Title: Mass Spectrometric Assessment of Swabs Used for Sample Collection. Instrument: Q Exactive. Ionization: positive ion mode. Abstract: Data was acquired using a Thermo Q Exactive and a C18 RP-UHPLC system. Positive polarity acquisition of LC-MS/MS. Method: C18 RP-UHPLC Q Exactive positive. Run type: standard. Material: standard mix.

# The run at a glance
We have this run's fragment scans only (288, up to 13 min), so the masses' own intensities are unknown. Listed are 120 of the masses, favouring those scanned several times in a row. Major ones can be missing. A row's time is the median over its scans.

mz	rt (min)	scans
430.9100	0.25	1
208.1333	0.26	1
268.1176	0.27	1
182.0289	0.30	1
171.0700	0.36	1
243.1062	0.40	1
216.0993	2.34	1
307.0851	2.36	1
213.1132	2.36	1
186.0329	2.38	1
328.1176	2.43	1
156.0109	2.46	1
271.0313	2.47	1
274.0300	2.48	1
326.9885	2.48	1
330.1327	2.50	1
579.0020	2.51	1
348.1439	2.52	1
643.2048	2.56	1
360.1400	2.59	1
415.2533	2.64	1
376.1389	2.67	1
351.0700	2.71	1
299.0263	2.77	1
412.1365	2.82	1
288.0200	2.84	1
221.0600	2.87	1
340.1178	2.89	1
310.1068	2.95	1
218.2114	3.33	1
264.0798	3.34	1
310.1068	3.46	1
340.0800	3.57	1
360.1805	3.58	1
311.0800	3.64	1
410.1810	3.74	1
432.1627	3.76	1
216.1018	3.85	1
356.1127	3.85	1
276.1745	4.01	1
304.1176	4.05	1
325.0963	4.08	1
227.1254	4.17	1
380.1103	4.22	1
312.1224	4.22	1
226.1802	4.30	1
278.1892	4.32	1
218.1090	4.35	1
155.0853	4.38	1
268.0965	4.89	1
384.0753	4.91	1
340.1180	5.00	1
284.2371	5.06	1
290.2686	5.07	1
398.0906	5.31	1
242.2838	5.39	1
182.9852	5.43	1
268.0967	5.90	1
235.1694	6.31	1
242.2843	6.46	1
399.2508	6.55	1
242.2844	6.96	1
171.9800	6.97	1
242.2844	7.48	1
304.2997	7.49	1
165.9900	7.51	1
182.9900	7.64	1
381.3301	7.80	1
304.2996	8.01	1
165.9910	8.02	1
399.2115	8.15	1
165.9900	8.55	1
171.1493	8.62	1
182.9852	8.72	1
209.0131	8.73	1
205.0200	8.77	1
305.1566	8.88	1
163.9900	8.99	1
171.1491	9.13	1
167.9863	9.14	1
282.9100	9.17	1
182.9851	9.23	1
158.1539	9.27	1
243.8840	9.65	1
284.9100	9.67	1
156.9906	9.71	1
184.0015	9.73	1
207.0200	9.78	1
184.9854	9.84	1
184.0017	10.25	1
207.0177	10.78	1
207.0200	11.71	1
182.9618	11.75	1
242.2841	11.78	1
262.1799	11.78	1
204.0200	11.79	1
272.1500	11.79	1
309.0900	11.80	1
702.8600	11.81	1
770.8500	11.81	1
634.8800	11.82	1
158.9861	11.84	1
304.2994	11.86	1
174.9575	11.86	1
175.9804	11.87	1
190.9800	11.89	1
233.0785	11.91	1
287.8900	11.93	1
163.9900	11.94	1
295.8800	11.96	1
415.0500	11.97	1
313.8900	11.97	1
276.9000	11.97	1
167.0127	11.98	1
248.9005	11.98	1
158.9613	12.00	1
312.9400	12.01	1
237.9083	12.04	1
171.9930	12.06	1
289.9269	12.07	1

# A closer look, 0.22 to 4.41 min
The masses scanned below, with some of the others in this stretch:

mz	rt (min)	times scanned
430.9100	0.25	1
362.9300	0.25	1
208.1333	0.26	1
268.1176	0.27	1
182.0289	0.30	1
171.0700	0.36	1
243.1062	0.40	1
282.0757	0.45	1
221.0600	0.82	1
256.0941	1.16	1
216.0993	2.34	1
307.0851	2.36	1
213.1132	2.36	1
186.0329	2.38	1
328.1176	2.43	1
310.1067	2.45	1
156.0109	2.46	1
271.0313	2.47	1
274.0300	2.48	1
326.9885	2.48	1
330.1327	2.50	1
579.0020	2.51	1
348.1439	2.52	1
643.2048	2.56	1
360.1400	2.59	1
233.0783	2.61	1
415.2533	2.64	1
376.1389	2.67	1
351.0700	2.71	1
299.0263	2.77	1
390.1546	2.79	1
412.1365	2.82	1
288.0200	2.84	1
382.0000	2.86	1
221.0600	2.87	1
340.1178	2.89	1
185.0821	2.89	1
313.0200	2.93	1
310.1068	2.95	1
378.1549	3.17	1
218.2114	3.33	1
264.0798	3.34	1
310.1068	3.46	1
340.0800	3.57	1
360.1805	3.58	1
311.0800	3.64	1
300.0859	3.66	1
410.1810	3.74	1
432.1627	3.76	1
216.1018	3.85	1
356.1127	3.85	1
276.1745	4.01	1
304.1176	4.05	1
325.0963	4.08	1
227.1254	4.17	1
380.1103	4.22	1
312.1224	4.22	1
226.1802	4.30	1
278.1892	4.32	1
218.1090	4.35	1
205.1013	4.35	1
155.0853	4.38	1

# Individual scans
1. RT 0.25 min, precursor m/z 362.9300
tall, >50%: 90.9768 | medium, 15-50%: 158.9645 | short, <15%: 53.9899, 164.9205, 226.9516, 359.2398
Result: Reads as salt cluster ion.

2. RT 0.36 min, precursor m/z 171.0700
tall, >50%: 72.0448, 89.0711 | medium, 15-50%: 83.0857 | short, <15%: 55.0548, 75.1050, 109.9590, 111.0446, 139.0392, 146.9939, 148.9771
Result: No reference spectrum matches. No formula scored well.

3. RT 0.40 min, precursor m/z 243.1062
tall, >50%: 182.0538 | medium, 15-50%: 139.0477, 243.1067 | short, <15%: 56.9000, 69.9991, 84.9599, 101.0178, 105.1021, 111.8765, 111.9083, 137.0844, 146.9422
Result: Ion formula probably C7H16N4NaO4+.
Assigned peaks:
105.1021 = C4H13N2O+
139.0477 = C4H8N2NaO2+
182.0538 = C5H9N3NaO3+
243.1067 = precursor

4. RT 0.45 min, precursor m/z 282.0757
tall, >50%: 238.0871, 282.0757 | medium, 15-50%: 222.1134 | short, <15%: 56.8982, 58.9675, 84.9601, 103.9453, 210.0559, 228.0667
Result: Ion formula probably C16H12NO4+.
Assigned peaks:
210.0559 = C13H8NO2+
228.0667 = C13H10NO3+
238.0871 = C15H12NO2+
282.0757 = precursor

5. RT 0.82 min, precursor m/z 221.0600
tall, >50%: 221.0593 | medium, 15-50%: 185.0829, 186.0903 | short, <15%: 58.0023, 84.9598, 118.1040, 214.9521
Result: Ion C10H10ClN4+, likely [M+H]+ of C10H9ClN4; structure open.
Assigned peaks:
185.0829 = C10H9N4+
186.0903 = C10H10N4+•
221.0593 = precursor

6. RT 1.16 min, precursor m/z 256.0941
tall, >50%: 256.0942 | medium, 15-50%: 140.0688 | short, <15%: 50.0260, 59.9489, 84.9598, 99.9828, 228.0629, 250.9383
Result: Ion formula probably C13H15NNaO3+.
Assigned peaks:
140.0688 = C5H11NNaO2+
228.0629 = C11H11NNaO3+
256.0942 = precursor

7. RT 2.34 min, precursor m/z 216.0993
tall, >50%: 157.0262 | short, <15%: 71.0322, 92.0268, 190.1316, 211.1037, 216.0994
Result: Ion formula probably C11H15NNaO2+.
Assigned peaks:
157.0262 = C8H6NaO2+
216.0994 = precursor

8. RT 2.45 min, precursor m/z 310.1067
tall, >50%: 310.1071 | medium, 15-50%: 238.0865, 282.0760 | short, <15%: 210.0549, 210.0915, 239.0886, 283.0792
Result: Ion formula probably C18H16NO4+.
Assigned peaks:
210.0549 = C13H8NO2+
238.0865 = C15H12NO2+
282.0760 = C16H12NO4+
310.1071 = precursor

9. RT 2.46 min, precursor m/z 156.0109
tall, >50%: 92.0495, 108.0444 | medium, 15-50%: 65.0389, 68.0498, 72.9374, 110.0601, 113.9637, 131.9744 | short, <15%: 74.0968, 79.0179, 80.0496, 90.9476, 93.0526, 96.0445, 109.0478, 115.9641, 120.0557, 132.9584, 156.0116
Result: Ion C6H6NO2S+, likely [M+H]+ of C6H5NO2S; structure open.
Assigned peaks:
65.0389 = C5H5+
68.0498 = C4H6N+
92.0495 = C6H6N+
108.0444 = C6H6NO+
113.9637 = C3NO2S+
156.0116 = precursor

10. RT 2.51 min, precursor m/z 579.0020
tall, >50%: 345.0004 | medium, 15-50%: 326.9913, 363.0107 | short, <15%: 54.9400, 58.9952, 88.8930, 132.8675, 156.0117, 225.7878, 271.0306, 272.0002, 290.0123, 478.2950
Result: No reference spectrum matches. Formula candidates: C19H16O19P+, score 0.22.

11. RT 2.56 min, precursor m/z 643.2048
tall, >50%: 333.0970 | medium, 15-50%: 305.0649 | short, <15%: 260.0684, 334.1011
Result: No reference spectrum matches. Formula candidates: C29H39O14S+, score 0.58; C23H40NaO19+, score 0.22; C36H32N2NaO8+, score 0.15. Top candidate: [M+H]+ of C29H38O14S. If C29H39O14S+: assigned ions: 333.0970 C17H17O7+, 305.0649 C15H13O7+.

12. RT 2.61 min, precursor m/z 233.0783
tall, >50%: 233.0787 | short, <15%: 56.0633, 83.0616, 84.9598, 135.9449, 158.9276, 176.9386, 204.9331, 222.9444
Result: Reads as inorganic or metal-containing ion.

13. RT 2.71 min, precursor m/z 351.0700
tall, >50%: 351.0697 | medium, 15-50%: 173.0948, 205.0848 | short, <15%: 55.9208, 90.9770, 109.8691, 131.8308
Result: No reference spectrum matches. Formula candidates: C10H16N4O8P+, score 0.10.

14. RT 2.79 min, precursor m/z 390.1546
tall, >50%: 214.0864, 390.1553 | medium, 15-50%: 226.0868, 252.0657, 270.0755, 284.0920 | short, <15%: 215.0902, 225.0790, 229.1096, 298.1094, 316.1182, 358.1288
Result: Ion C20H24NO7+, likely [M+H]+ of C20H23NO7; structure open.
Assigned peaks:
214.0864 = C13H12NO2+
226.0868 = C14H12NO2+
229.1096 = C14H15NO2+•
270.0755 = C15H12NO4+
284.0920 = C16H14NO4+
358.1288 = C19H20NO6+
390.1553 = precursor

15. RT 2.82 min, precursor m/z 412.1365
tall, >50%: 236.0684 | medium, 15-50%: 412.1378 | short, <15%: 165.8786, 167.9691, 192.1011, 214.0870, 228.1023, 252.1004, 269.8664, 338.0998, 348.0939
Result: Elutes with scan 14, and together they fit one molecule, C20H23NO7, as [M+H]+ there and [M+Na]+ here. The ion is then C20H23NNaO7+.
Assigned peaks:
192.1011 = C11H14NO2+
214.0870 = C13H12NO2+
228.1023 = C14H14NO2+
236.0684 = C13H11NNaO2+
252.1004 = C14H15NNaO2+
338.0998 = C17H17NNaO5+
412.1378 = precursor

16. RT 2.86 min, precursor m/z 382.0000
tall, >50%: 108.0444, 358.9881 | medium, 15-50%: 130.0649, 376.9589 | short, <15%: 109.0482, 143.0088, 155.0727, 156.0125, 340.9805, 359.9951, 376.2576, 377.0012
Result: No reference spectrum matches. No formula scored well.

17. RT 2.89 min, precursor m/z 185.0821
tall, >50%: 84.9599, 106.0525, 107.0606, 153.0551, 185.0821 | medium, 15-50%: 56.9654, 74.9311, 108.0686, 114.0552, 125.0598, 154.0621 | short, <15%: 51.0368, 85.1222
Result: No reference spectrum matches. No formula scored well. Losses from the precursor: CH4O to 153.0551.

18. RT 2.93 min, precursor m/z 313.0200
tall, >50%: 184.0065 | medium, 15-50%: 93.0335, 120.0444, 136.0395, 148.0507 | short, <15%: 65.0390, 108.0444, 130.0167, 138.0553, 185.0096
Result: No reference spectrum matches. No formula scored well.

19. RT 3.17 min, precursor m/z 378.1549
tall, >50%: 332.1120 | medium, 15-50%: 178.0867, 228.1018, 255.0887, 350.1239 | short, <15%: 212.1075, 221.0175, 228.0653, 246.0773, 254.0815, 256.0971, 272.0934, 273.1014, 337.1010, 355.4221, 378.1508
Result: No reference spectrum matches. Formula candidates: C19H24NO7+, score 0.88. If C19H24NO7+: fragment formulas: 350.1239 C17H20NO7+, 332.1120 C17H18NO6+, 256.0971 C15H14NO3+, 246.0773 C13H12NO4+, 228.1018 C14H14NO2+, 228.0653 C13H10NO3+, 212.1075 C14H14NO+, 178.0867 C10H12NO2+. Losses from the precursor: C2H4 to 350.1239.

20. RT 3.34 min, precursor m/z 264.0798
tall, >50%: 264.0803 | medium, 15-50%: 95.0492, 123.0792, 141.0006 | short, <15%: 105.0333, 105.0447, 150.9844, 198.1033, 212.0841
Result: [M+H]+ of C12H13N3O2S, probably N-(4,6-dimethylpyrimidin-2-yl)benzenesulfonamide, Cc1cc(C)nc(NS(=O)(=O)c2ccccc2)n1. Class: Benzene and substituted derivatives.
Assigned peaks:
95.0492 = C6H7O+
105.0333 = C7H5O+
105.0447 = C6H5N2+
123.0792 = C6H9N3+•
141.0006 = C6H5O2S+ (*S(=O)(=O)c1ccccc1)
198.1033 = C12H12N3+
264.0803 = precursor
Candidates for C12H13N3O2S [M+H]+, with the chance of each:
N-(4,6-dimethylpyrimidin-2-yl)benzenesulfonamide, Cc1cc(C)nc(NS(=O)(=O)c2ccccc2)n1: 0.74
not listed: 0.26

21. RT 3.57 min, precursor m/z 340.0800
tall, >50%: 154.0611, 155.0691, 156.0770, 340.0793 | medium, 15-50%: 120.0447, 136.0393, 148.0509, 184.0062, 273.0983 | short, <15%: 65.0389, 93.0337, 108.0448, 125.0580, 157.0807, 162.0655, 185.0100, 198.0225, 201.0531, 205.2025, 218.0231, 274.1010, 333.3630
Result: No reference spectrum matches. Formula candidates: C10H18N3O8S+, score 0.09.

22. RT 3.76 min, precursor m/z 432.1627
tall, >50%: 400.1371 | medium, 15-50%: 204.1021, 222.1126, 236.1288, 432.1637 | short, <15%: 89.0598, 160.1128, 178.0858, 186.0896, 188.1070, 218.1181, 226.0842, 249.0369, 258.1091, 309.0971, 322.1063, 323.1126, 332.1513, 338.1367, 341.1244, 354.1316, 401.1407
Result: Ion C20H27NNaO8+, likely [M+Na]+ of C20H27NO8; structure open. This ion alone may not settle the call.
Assigned peaks:
89.0598 = C4H9O2+
160.1128 = C11H14N+
188.1070 = C12H14NO+
204.1021 = C12H14NO2+
218.1181 = C13H16NO2+
222.1126 = C12H16NO3+
226.0842 = C12H13NNaO2+
236.1288 = C13H18NO3+
249.0369 = C10H10NaO6+
309.0971 = C15H17O7+
323.1126 = C16H19O7+
338.1367 = C18H21NNaO4+
354.1316 = C18H21NNaO5+
400.1371 = C19H23NNaO7+
432.1637 = precursor

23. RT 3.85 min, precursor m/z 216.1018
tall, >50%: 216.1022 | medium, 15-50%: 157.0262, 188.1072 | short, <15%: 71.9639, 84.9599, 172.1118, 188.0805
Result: Ion C13H14NO2+, likely [M+H]+ of C13H13NO2; structure open.
Assigned peaks:
172.1118 = C12H14N+
188.1072 = C12H14NO+
216.1022 = precursor

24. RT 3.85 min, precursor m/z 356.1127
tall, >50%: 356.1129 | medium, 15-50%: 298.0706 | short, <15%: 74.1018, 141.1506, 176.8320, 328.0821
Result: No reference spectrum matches. Formula candidates: C20H22NOS2+, score 0.12. Losses from the precursor: C2H4 to 328.0821.

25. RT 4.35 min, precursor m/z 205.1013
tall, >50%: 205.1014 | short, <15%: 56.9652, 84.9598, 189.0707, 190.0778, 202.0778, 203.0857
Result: Ion formula probably C16H13+.

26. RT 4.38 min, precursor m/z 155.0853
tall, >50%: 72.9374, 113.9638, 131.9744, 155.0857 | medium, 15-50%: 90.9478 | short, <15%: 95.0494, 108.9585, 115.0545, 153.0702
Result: Ion formula probably C12H11+. Possibly formed in the source. Some main peaks are unassigned, so the spectrum may be mixed.

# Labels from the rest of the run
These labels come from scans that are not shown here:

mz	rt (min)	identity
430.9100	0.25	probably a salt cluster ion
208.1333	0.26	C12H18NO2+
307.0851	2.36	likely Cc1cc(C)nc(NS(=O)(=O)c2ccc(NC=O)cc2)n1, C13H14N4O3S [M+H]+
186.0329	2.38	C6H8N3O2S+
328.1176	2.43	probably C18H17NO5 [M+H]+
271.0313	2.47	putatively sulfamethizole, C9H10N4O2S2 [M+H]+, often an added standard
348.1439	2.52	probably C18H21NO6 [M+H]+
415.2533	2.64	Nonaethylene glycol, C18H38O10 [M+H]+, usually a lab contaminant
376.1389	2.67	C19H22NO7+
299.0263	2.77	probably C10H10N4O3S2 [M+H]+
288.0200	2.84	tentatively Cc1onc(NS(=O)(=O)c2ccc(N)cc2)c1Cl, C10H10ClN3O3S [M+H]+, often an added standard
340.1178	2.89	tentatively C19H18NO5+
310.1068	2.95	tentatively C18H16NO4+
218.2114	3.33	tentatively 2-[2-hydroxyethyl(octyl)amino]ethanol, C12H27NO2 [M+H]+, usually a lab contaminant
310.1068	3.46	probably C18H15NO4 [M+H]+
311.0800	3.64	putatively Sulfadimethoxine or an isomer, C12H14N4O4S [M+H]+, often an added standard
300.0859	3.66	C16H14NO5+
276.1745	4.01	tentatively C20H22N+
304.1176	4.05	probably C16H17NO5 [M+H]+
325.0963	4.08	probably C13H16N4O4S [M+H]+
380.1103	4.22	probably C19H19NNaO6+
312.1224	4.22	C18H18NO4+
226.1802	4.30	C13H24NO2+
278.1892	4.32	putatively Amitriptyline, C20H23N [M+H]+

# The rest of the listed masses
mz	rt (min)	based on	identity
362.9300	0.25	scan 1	probably a salt cluster ion
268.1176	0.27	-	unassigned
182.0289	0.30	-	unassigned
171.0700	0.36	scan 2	unassigned
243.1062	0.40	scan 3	tentatively C7H16N4NaO4+
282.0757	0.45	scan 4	tentatively C16H12NO4+
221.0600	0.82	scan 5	probably C10H9ClN4 [M+H]+
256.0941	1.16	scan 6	tentatively C13H15NNaO3+
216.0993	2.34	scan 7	tentatively C11H15NNaO2+
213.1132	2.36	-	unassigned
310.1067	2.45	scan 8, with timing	probably [M+H-H2O]+ of the molecule that gives 328.1176 (C18H17NO5)
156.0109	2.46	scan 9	probably C6H5NO2S [M+H]+
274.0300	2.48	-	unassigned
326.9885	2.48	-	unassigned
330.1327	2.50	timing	probably [M+H-H2O]+ of the molecule that gives 348.1439 (C18H21NO6)
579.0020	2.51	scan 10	unassigned
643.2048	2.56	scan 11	unassigned
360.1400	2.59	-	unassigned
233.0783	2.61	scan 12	probably an inorganic or metal-containing ion
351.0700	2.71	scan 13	unassigned
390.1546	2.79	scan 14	probably C20H23NO7 [M+H]+
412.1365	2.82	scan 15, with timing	probably [M+Na]+ of the molecule that gives 390.1546 (C20H23NO7)
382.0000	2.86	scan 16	unassigned
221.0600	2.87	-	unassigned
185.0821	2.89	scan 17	unassigned
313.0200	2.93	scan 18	unassigned
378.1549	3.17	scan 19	unassigned
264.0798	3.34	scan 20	likely N-(4,6-dimethylpyrimidin-2-yl)benzenesulfonamide, C12H13N3O2S [M+H]+, often an added standard
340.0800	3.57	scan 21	unassigned
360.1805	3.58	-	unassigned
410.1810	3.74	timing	probably [M+H]+ of the molecule that gives 432.1627 (C20H27NO8)
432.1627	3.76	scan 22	probably C20H27NO8 [M+Na]+
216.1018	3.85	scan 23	probably C13H13NO2 [M+H]+
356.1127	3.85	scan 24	unassigned
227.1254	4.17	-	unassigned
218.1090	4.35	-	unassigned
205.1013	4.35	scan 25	tentatively C16H13+
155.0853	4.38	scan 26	tentatively C12H11+ (the spectrum may be mixed)

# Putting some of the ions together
- At 2.43 min, 2 masses probably come from one molecule, C18H17NO5: 328.1176 [M+H]+ and 310.1067 [M+H-H2O]+.
- At 2.52 min, 2 masses probably come from one molecule, C18H21NO6: 348.1439 [M+H]+ and 330.1327 [M+H-H2O]+.
- At 2.79 min, 2 masses probably come from one molecule, C20H23NO7: 390.1546 [M+H]+ and 412.1365 [M+Na]+.
- At 3.76 min, 2 masses probably come from one molecule, C20H27NO8: 432.1627 [M+Na]+ and 410.1810 [M+H]+.